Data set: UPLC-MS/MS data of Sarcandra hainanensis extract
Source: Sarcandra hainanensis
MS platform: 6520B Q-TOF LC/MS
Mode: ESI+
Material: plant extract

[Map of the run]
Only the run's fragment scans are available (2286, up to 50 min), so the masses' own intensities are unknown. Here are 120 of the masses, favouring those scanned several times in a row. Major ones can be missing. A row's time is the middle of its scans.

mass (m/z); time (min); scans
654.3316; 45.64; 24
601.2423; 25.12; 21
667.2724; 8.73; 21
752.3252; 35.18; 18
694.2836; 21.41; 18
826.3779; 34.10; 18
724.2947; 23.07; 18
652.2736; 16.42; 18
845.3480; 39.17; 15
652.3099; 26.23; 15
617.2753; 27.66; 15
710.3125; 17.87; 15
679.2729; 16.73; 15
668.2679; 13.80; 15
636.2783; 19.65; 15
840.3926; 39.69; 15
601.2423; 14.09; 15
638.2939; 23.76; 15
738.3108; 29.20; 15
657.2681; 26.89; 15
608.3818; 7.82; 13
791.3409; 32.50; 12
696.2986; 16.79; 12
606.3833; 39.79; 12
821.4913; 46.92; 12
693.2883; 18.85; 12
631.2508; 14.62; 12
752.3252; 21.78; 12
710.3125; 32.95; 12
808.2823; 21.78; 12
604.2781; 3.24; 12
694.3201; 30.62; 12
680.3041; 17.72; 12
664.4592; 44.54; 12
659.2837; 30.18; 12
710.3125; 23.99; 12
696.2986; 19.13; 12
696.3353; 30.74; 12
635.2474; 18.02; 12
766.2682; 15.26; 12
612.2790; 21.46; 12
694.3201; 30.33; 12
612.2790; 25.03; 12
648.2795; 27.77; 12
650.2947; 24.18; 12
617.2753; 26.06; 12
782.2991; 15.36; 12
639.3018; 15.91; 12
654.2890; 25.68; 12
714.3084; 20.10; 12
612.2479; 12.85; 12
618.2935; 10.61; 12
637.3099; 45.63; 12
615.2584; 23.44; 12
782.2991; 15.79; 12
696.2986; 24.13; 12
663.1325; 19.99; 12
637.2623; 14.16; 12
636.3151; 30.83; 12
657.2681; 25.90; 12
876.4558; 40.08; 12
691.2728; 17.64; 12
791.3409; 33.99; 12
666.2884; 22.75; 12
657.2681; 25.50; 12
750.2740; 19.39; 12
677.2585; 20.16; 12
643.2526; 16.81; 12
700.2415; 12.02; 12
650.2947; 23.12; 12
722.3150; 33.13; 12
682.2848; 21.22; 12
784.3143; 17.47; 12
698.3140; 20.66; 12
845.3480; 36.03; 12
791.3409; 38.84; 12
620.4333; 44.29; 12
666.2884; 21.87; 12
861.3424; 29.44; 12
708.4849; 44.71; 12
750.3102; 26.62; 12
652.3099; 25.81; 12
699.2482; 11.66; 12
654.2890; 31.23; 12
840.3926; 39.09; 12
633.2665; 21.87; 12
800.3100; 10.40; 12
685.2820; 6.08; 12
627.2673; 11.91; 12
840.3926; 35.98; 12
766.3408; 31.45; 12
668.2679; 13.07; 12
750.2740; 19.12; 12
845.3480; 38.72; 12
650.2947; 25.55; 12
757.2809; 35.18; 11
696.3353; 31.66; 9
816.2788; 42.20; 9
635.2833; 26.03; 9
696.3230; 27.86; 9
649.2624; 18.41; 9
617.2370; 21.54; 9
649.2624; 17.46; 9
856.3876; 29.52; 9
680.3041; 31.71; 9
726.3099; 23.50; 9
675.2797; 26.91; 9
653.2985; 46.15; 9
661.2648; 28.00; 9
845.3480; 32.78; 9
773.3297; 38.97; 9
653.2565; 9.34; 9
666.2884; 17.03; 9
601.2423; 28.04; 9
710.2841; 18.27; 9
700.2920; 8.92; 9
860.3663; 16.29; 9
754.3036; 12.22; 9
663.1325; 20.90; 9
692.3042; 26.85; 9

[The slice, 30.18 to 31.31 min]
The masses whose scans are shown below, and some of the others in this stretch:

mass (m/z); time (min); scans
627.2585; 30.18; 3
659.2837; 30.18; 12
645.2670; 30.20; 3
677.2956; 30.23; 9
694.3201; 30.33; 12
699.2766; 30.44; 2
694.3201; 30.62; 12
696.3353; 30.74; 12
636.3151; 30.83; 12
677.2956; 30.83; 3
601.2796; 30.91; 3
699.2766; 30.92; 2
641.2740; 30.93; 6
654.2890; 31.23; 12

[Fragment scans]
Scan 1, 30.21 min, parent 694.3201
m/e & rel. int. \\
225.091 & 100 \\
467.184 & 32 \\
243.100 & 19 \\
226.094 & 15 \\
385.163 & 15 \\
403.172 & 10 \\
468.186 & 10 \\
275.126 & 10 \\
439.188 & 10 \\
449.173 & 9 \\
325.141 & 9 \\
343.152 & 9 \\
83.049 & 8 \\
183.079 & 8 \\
C38H48NO11+; most likely C38H44O11 as [M+NH4]+. No structure assigned. Confidence 0.75.
Assigned peaks:
83.049 = C5H7O+
183.079 = C13H11O+
243.100 = C15H15O3+
275.126 = C16H19O4+
325.141 = C20H21O4+
343.152 = C20H23O5+
385.163 = C22H25O6+
403.172 = C22H27O7+
439.188 = C29H27O4+
Chance of each structure for C38H44O11 [M+NH4]+:
Chlorahololide D, CC=C(C)C(=O)OCC1(O)C2CC2C2(C)C1CC1=C(COC(C)=O)C(=O)OC13C1C(=C(C)C(=O)OC)C(=O)C(O)C4(C)C1=C(CC32)C1CC14 41%
not listed 59%

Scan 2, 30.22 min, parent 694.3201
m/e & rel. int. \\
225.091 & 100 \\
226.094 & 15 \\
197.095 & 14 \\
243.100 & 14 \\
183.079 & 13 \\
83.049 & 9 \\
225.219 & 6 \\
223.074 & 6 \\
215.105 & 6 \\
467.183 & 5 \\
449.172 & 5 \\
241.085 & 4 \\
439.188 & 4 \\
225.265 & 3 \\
[M+NH4]+ of C38H44O11; best candidate, uncertain: Chlorahololide D, CC=C(C)C(=O)OCC1(O)C2CC2C2(C)C1CC1=C(COC(C)=O)C(=O)OC13C1C(=C(C)C(=O)OC)C(=O)C(O)C4(C)C1=C(CC32)C1CC14. Confidence 0.51.
Assigned peaks:
83.049 = C5H7O+
183.079 = C13H11O+
197.095 = C14H13O+
215.105 = C14H15O2+
223.074 = C15H11O2+
225.219 = C15H29O+
241.085 = C15H13O3+
243.100 = C15H15O3+
Chance of each structure for C38H44O11 [M+NH4]+:
Chlorahololide D, CC=C(C)C(=O)OCC1(O)C2CC2C2(C)C1CC1=C(COC(C)=O)C(=O)OC13C1C(=C(C)C(=O)OC)C(=O)C(O)C4(C)C1=C(CC32)C1CC14 51%
COC(=O)C(C)=C1C(=O)C(O)C2(C)C3=C(CC4C5(OC(=O)C(COC(C)=O)=C5CC5C(O)(COC(=O)C=C(C)C)C6CC6C54C)C13)C1CC12 5%
not listed 44%

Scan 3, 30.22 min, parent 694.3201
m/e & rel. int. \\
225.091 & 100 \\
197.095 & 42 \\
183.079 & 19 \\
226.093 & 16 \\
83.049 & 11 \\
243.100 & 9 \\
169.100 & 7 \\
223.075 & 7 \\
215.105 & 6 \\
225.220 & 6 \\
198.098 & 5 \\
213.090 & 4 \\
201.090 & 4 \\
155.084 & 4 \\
[M+NH4]+ of C38H44O11; best candidate, uncertain: Chlorahololide D, CC=C(C)C(=O)OCC1(O)C2CC2C2(C)C1CC1=C(COC(C)=O)C(=O)OC13C1C(=C(C)C(=O)OC)C(=O)C(O)C4(C)C1=C(CC32)C1CC14. Confidence 0.51. Likely class: Prenol lipids.
Assigned peaks:
83.049 = C5H7O+
169.100 = C13H13+
183.079 = C13H11O+
197.095 = C14H13O+
213.090 = C14H13O2+
215.105 = C14H15O2+
223.075 = C15H11O2+
225.220 = C15H29O+
243.100 = C15H15O3+
Chance of each structure for C38H44O11 [M+NH4]+:
Chlorahololide D, CC=C(C)C(=O)OCC1(O)C2CC2C2(C)C1CC1=C(COC(C)=O)C(=O)OC13C1C(=C(C)C(=O)OC)C(=O)C(O)C4(C)C1=C(CC32)C1CC14 51%
COC(=O)C(C)=C1C(=O)C(O)C2(C)C3=C(CC4C5(OC(=O)C(COC(C)=O)=C5CC5C(O)(COC(=O)C=C(C)C)C6CC6C54C)C13)C1CC12 5%
not listed 44%

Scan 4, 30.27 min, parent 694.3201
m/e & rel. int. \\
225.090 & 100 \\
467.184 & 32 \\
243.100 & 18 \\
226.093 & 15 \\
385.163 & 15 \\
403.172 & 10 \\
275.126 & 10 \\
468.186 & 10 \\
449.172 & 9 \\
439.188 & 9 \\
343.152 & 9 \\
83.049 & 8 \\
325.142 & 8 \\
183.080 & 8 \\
C38H48NO11+; most likely C38H44O11 as [M+NH4]+. No structure assigned. Confidence 0.75.
Assigned peaks:
83.049 = C5H7O+
183.080 = C13H11O+
243.100 = C15H15O3+
275.126 = C16H19O4+
325.142 = C20H21O4+
343.152 = C20H23O5+
385.163 = C22H25O6+
403.172 = C22H27O7+
439.188 = C29H27O4+
Chance of each structure for C38H44O11 [M+NH4]+:
Chlorahololide D, CC=C(C)C(=O)OCC1(O)C2CC2C2(C)C1CC1=C(COC(C)=O)C(=O)OC13C1C(=C(C)C(=O)OC)C(=O)C(O)C4(C)C1=C(CC32)C1CC14 41%
not listed 59%

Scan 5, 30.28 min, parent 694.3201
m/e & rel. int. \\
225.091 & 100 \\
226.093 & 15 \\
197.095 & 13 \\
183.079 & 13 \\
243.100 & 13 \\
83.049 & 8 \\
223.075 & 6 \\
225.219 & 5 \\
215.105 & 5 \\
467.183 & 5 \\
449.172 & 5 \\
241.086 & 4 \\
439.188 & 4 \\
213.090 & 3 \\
[M+NH4]+ of C38H44O11; best candidate, uncertain: Chlorahololide D, CC=C(C)C(=O)OCC1(O)C2CC2C2(C)C1CC1=C(COC(C)=O)C(=O)OC13C1C(=C(C)C(=O)OC)C(=O)C(O)C4(C)C1=C(CC32)C1CC14. Confidence 0.51. Likely class: Prenol lipids.
Assigned peaks:
83.049 = C5H7O+
183.079 = C13H11O+
197.095 = C14H13O+
215.105 = C14H15O2+
223.075 = C15H11O2+
225.219 = C15H29O+
241.086 = C15H13O3+
243.100 = C15H15O3+
Chance of each structure for C38H44O11 [M+NH4]+:
Chlorahololide D, CC=C(C)C(=O)OCC1(O)C2CC2C2(C)C1CC1=C(COC(C)=O)C(=O)OC13C1C(=C(C)C(=O)OC)C(=O)C(O)C4(C)C1=C(CC32)C1CC14 51%
COC(=O)C(C)=C1C(=O)C(O)C2(C)C3=C(CC4C5(OC(=O)C(COC(C)=O)=C5CC5C(O)(COC(=O)C=C(C)C)C6CC6C54C)C13)C1CC12 5%
not listed 44%

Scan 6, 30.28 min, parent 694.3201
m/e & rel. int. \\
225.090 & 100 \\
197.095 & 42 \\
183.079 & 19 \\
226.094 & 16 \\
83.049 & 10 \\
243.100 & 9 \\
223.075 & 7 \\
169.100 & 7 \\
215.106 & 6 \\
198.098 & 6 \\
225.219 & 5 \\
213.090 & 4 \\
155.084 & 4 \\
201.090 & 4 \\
[M+NH4]+ of C38H44O11; best candidate, uncertain: Chlorahololide D, CC=C(C)C(=O)OCC1(O)C2CC2C2(C)C1CC1=C(COC(C)=O)C(=O)OC13C1C(=C(C)C(=O)OC)C(=O)C(O)C4(C)C1=C(CC32)C1CC14. Confidence 0.51. Likely class: Prenol lipids.
Assigned peaks:
83.049 = C5H7O+
155.084 = C12H11+
169.100 = C13H13+
183.079 = C13H11O+
197.095 = C14H13O+
213.090 = C14H13O2+
215.106 = C14H15O2+
223.075 = C15H11O2+
225.219 = C15H29O+
243.100 = C15H15O3+
Chance of each structure for C38H44O11 [M+NH4]+:
Chlorahololide D, CC=C(C)C(=O)OCC1(O)C2CC2C2(C)C1CC1=C(COC(C)=O)C(=O)OC13C1C(=C(C)C(=O)OC)C(=O)C(O)C4(C)C1=C(CC32)C1CC14 51%
COC(=O)C(C)=C1C(=O)C(O)C2(C)C3=C(CC4C5(OC(=O)C(COC(C)=O)=C5CC5C(O)(COC(=O)C=C(C)C)C6CC6C54C)C13)C1CC12 5%
not listed 44%

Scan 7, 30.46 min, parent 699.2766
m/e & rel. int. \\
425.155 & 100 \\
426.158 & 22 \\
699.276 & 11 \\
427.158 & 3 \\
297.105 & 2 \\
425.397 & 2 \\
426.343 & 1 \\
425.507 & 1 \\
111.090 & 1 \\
Best ion formula, uncertain: C38H44NaO11+. This ion alone may not settle the call. Confidence 0.73.

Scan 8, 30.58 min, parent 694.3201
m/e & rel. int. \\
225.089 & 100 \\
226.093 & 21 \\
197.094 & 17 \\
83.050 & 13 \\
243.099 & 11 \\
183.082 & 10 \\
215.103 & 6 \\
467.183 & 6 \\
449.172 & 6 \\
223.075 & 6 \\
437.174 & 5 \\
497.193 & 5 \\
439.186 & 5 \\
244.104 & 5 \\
Best ion formula, uncertain: C38H48NO11+. Confidence 0.72.
Assigned peaks:
197.094 = C14H13O+
223.075 = C15H11O2+
243.099 = C15H15O3+
439.186 = C29H27O4+

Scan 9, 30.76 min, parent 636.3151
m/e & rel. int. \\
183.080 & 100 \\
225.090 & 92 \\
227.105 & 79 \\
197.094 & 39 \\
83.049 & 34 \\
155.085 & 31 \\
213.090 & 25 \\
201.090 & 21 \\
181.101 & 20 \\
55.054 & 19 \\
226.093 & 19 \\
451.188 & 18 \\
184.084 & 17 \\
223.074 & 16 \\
C36H46NO9+; most likely C36H42O9 as [M+NH4]+. No structure assigned. Confidence 0.85. Likely class: Prenol lipids.
Assigned peaks:
55.054 = C4H7+
83.049 = C5H7O+
155.085 = C12H11+
181.101 = C14H13+
183.080 = C13H11O+
197.094 = C14H13O+
201.090 = C13H13O2+
213.090 = C14H13O2+
223.074 = C15H11O2+
227.105 = C15H15O2+
Chance of each structure for C36H42O9 [M+NH4]+:
CC=C(C)C(=O)OCC1(O)C2CC2C2(C)C1CC1=C(C)C(=O)OC13C1C(=C(C)C(=O)OC)C(=O)C(O)C4(C)C1=C(CC32)C1CC14 18%
CC=C(C)C(=O)OCC1C2CC2C2(C)C1CC1=C(CO)C(=O)OC13C1C(=C(C)C(=O)OC)C(=O)C(O)C4(C)C1=C(CC32)C1CC14 10%
not listed 72%

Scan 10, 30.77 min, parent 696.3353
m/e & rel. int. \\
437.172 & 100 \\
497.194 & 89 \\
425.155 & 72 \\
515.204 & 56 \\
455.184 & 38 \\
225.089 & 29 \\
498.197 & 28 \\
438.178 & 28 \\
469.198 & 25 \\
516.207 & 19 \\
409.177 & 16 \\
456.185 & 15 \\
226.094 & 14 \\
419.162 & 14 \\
C38H50NO11+; most likely C38H46O11 as [M+NH4]+. No structure assigned.

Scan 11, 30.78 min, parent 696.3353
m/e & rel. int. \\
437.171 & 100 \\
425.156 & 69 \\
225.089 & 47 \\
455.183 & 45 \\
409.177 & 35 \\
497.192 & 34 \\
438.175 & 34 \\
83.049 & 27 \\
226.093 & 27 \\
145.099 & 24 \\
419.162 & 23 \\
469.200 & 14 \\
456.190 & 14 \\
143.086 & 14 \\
Best ion formula, uncertain: C38H50NO11+.

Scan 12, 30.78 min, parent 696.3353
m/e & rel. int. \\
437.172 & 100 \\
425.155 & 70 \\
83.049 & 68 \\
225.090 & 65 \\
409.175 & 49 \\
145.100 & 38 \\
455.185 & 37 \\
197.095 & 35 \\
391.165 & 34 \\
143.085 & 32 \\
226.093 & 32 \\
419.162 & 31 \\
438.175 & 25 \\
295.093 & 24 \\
Best ion formula, uncertain: C38H50NO11+. Confidence 0.90.
Assigned peaks:
83.049 = C5H7O+
143.085 = C11H11+
145.100 = C11H13+
197.095 = C14H13O+
295.093 = C18H15O4+
425.155 = C24H25O7+

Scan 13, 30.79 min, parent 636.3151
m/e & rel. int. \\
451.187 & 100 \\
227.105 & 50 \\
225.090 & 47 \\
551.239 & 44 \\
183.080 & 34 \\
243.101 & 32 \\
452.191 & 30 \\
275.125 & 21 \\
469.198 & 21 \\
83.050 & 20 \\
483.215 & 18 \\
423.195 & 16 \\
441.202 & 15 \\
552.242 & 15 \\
C36H46NO9+; most likely C36H42O9 as [M+NH4]+. No structure assigned. Confidence 0.86. Likely class: Prenol lipids.
Assigned peaks:
83.050 = C5H7O+
183.080 = C13H11O+
227.105 = C15H15O2+
243.101 = C15H15O3+
275.125 = C16H19O4+
441.202 = C29H29O4+
551.239 = C35H35O6+
Chance of each structure for C36H42O9 [M+NH4]+:
CC=C(C)C(=O)OCC1(O)C2CC2C2(C)C1CC1=C(C)C(=O)OC13C1C(=C(C)C(=O)OC)C(=O)C(O)C4(C)C1=C(CC32)C1CC14 18%
CC=C(C)C(=O)OCC1C2CC2C2(C)C1CC1=C(CO)C(=O)OC13C1C(=C(C)C(=O)OC)C(=O)C(O)C4(C)C1=C(CC32)C1CC14 10%
not listed 72%

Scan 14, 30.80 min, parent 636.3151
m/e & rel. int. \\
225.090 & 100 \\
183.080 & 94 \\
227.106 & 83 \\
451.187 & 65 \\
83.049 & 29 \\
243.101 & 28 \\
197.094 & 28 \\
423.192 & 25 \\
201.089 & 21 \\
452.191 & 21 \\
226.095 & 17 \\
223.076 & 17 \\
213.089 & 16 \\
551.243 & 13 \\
C36H46NO9+; most likely C36H42O9 as [M+NH4]+. No structure assigned. Confidence 0.88. Likely class: Prenol lipids.
Assigned peaks:
83.049 = C5H7O+
183.080 = C13H11O+
197.094 = C14H13O+
201.089 = C13H13O2+
213.089 = C14H13O2+
223.076 = C15H11O2+
227.106 = C15H15O2+
243.101 = C15H15O3+
551.243 = C35H35O6+
Chance of each structure for C36H42O9 [M+NH4]+:
CC=C(C)C(=O)OCC1(O)C2CC2C2(C)C1CC1=C(C)C(=O)OC13C1C(=C(C)C(=O)OC)C(=O)C(O)C4(C)C1=C(CC32)C1CC14 18%
CC=C(C)C(=O)OCC1C2CC2C2(C)C1CC1=C(CO)C(=O)OC13C1C(=C(C)C(=O)OC)C(=O)C(O)C4(C)C1=C(CC32)C1CC14 10%
not listed 72%

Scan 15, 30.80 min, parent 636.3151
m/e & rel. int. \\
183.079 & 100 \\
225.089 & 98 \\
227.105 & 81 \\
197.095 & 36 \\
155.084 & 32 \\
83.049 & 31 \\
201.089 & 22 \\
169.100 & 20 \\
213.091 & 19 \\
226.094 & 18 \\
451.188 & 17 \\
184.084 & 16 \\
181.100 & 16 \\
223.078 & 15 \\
C36H46NO9+; most likely C36H42O9 as [M+NH4]+. No structure assigned. Confidence 0.86. Likely class: Prenol lipids.
Assigned peaks:
83.049 = C5H7O+
155.084 = C12H11+
169.100 = C13H13+
181.100 = C14H13+
183.079 = C13H11O+
197.095 = C14H13O+
201.089 = C13H13O2+
213.091 = C14H13O2+
227.105 = C15H15O2+
Chance of each structure for C36H42O9 [M+NH4]+:
CC=C(C)C(=O)OCC1(O)C2CC2C2(C)C1CC1=C(C)C(=O)OC13C1C(=C(C)C(=O)OC)C(=O)C(O)C4(C)C1=C(CC32)C1CC14 18%
CC=C(C)C(=O)OCC1C2CC2C2(C)C1CC1=C(CO)C(=O)OC13C1C(=C(C)C(=O)OC)C(=O)C(O)C4(C)C1=C(CC32)C1CC14 10%
not listed 72%

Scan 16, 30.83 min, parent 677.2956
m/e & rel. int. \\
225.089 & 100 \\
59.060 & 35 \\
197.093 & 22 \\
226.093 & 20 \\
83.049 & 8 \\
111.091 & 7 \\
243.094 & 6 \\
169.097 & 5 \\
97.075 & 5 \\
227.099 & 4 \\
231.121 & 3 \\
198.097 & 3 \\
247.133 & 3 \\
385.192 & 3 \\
Fragments with one fitting formula: 111.091 C6H11N2+, 59.060 C2H7N2+. No confident formula. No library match.

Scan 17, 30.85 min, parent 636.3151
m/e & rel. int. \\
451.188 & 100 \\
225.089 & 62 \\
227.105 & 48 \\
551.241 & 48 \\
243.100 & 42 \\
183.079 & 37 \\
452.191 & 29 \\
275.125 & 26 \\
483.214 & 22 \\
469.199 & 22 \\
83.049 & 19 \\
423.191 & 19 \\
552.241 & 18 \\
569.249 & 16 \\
C36H46NO9+; most likely C36H42O9 as [M+NH4]+. No structure assigned. Confidence 0.86.
Assigned peaks:
83.049 = C5H7O+
183.079 = C13H11O+
227.105 = C15H15O2+
243.100 = C15H15O3+
275.125 = C16H19O4+
551.241 = C35H35O6+
569.249 = C35H37O7+
Chance of each structure for C36H42O9 [M+NH4]+:
CC=C(C)C(=O)OCC1(O)C2CC2C2(C)C1CC1=C(C)C(=O)OC13C1C(=C(C)C(=O)OC)C(=O)C(O)C4(C)C1=C(CC32)C1CC14 18%
CC=C(C)C(=O)OCC1C2CC2C2(C)C1CC1=C(CO)C(=O)OC13C1C(=C(C)C(=O)OC)C(=O)C(O)C4(C)C1=C(CC32)C1CC14 10%
not listed 72%

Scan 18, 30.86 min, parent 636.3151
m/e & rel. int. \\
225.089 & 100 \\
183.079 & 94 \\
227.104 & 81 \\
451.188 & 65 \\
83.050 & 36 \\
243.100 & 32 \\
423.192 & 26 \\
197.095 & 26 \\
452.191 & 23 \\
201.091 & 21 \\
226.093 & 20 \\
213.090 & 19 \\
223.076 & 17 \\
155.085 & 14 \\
Ion formula C36H46NO9+; adduct and structure open. Confidence 0.93. Likely class: Prenol lipids.
Assigned peaks:
83.050 = C5H7O+
155.085 = C12H11+
183.079 = C13H11O+
197.095 = C14H13O+
201.091 = C13H13O2+
213.090 = C14H13O2+
223.076 = C15H11O2+
227.104 = C15H15O2+
243.100 = C15H15O3+

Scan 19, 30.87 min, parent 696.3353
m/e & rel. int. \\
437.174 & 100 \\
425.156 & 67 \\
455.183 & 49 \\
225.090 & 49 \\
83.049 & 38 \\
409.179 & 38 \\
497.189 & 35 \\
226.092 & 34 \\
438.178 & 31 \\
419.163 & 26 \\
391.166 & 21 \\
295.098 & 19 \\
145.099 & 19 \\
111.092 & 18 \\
Best ion formula, uncertain: C38H50NO11+.

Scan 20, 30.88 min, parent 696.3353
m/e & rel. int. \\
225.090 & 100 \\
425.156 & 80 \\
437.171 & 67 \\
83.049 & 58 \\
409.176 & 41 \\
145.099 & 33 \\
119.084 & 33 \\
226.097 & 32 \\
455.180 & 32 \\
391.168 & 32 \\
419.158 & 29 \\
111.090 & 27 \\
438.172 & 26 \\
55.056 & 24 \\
Best ion formula, uncertain: C38H50NO11+. Confidence 0.90.
Assigned peaks:
83.049 = C5H7O+
119.084 = C9H11+
226.097 = C15H14O2+•
419.158 = C21H25NO8+•
425.156 = C24H25O7+
455.180 = C21H29NO10+•

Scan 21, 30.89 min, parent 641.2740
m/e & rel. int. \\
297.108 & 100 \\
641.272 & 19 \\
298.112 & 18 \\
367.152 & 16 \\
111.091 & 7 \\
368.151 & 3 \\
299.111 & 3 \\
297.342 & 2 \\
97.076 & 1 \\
C36H42NaO9+; most likely C36H42O9 as [M+Na]+. No structure assigned. This ion alone may not settle the call. Confidence 0.72.
Assigned peaks:
297.108 = C16H18NaO4+
641.272 = C36H42NaO9+ (precursor)

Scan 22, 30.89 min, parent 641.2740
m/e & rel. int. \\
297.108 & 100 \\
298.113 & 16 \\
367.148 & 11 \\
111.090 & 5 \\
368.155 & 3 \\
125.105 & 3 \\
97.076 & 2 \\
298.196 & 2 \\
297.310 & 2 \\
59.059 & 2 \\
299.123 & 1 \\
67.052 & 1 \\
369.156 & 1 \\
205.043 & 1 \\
C36H42NaO9+; most likely C36H42O9 as [M+Na]+. No structure assigned. This ion alone may not settle the call. Confidence 0.70.
Assigned peaks:
297.108 = C16H18NaO4+
367.148 = C20H24NaO5+

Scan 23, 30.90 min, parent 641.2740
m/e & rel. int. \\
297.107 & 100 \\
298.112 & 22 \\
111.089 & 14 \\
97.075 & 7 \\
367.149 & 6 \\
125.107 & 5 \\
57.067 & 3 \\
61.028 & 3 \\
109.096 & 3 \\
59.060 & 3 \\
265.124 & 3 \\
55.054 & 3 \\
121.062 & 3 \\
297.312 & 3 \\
Best ion formula, uncertain: C36H42NaO9+. This ion alone may not settle the call. Confidence 0.78.
Assigned peaks:
297.107 = C16H18NaO4+
367.149 = C20H24NaO5+

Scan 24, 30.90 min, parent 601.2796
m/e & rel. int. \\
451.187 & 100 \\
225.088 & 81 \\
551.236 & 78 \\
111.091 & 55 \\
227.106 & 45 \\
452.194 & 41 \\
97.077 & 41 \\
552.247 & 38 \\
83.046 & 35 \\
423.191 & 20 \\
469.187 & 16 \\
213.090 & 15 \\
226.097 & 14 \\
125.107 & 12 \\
Fragments with one fitting formula: 125.107 C7H13N2+, 111.091 C6H11N2+, 97.077 C5H9N2+. No confident formula. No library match.

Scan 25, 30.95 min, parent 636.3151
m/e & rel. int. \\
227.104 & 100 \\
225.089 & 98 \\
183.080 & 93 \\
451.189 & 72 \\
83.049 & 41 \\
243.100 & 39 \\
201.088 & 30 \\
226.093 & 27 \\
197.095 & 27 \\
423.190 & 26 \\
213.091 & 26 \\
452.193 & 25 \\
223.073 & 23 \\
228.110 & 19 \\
Ion formula C36H46NO9+; adduct and structure open. Confidence 0.93. Likely class: Prenol lipids.
Assigned peaks:
83.049 = C5H7O+
183.080 = C13H11O+
197.095 = C14H13O+
201.088 = C13H13O2+
213.091 = C14H13O2+
223.073 = C15H11O2+
227.104 = C15H15O2+
243.100 = C15H15O3+

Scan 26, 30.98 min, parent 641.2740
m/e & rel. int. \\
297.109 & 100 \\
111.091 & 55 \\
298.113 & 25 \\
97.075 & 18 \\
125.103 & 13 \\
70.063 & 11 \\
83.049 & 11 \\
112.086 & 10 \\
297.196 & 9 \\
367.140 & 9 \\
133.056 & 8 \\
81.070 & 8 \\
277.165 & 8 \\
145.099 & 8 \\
Best ion formula, uncertain: C36H42NaO9+. This ion alone may not settle the call.

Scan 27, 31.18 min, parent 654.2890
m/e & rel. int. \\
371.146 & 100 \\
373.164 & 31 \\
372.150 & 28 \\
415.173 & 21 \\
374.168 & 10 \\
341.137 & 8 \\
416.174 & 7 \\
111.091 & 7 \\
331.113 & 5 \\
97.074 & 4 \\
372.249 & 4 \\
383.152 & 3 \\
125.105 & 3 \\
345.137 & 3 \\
Best ion formula, uncertain: C35H44NO11+. Confidence 0.58.
Assigned peaks:
341.137 = C20H21O5+
371.146 = C21H23O6+
373.164 = C21H25O6+
415.173 = C23H27O7+

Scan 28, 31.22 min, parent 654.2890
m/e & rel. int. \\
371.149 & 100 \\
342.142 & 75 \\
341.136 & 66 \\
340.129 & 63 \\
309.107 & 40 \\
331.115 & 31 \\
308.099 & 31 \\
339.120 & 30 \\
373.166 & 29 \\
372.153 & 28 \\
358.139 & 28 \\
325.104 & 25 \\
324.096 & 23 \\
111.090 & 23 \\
Best ion formula, uncertain: C36H40N5O7+. Confidence 0.56.
Assigned peaks:
111.090 = C6H11N2+
309.107 = C14H17N2O6+
324.096 = C17H14N3O4+
342.142 = C18H20N3O4+

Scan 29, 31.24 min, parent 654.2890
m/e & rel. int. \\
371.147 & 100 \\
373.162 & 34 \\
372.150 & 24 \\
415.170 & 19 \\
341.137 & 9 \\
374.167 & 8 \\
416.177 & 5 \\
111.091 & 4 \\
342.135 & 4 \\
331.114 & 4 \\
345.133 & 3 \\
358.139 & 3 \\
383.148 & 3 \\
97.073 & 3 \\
Best ion formula, uncertain: C35H44NO11+. Confidence 0.58.
Assigned peaks:
331.114 = C18H19O6+
341.137 = C20H21O5+
371.147 = C21H23O6+
373.162 = C21H25O6+
415.170 = C23H27O7+

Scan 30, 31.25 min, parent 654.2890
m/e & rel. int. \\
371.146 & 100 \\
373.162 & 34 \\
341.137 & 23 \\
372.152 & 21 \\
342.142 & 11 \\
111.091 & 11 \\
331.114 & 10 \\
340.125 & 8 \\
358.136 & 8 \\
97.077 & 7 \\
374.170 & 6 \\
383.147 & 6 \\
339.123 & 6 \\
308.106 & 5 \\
Best ion formula, uncertain: C35H44NO11+. Confidence 0.58.
Assigned peaks:
308.106 = C22H14NO+
331.114 = C18H19O6+
339.123 = C20H19O5+
340.125 = C12H22NO10+
341.137 = C20H21O5+
371.146 = C21H23O6+
373.162 = C21H25O6+
383.147 = C22H23O6+

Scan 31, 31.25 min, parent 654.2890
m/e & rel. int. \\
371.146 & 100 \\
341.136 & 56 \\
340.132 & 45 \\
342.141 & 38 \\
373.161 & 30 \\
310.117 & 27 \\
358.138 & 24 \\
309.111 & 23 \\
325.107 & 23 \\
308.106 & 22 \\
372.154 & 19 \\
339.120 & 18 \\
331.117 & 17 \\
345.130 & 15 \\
Best ion formula, uncertain: C36H40N5O7+. Confidence 0.56.
Assigned peaks:
308.106 = C22H14NO+
310.117 = C17H16N3O3+
340.132 = C23H18NO2+
358.138 = C18H20N3O5+
372.154 = C19H22N3O5+
373.161 = C21H25O6+

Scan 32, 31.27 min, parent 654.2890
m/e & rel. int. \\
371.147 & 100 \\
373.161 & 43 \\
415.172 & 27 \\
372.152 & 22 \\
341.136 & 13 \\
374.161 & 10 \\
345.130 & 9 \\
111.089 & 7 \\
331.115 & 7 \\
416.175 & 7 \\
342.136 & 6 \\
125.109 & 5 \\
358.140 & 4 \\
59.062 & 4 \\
Best ion formula, uncertain: C35H44NO11+. Confidence 0.58.
Assigned peaks:
331.115 = C18H19O6+
341.136 = C20H21O5+
342.136 = C12H24NO10+
345.130 = C19H21O6+
371.147 = C21H23O6+
373.161 = C21H25O6+
374.161 = C13H28NO11+
415.172 = C23H27O7+

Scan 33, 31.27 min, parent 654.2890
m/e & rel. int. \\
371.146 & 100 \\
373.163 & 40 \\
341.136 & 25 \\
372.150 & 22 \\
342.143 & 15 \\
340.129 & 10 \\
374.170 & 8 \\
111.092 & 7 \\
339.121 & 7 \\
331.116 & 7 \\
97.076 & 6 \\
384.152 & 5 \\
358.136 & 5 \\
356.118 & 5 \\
Best ion formula, uncertain: C35H44NO11+. Confidence 0.58.
Assigned peaks:
331.116 = C18H19O6+
339.121 = C20H19O5+
341.136 = C20H21O5+
342.143 = C20H22O5+•
356.118 = C12H22NO11+
371.146 = C21H23O6+
373.163 = C21H25O6+

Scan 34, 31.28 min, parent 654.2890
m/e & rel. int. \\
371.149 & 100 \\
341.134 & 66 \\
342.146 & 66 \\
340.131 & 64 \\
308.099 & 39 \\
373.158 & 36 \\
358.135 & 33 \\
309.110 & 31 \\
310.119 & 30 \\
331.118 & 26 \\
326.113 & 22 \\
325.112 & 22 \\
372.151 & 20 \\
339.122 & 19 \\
Best ion formula, uncertain: C36H40N5O7+. Confidence 0.56.
Assigned peaks:
308.099 = C12H14N5O5+
325.112 = C13H17N4O6+
326.113 = C17H16N3O4+
340.131 = C23H18NO2+
341.134 = C15H21N2O7+
373.158 = C28H21O+

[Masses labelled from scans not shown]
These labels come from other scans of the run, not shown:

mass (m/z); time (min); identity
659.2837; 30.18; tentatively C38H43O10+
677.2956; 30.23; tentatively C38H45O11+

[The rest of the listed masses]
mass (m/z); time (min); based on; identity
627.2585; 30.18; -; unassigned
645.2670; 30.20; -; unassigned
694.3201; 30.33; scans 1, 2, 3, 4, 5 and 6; tentatively Chlorahololide D, C38H44O11 [M+NH4]+
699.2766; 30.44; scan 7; tentatively C38H44NaO11+
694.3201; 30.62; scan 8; tentatively C38H48NO11+
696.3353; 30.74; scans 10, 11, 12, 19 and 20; probably C38H46O11 [M+NH4]+
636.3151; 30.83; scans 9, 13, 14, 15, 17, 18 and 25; probably C36H42O9 [M+NH4]+
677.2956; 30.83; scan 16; unassigned
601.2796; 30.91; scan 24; unassigned
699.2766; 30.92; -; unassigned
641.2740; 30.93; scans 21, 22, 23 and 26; probably C36H42O9 [M+Na]+
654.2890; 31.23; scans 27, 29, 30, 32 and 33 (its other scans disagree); tentatively C35H44NO11+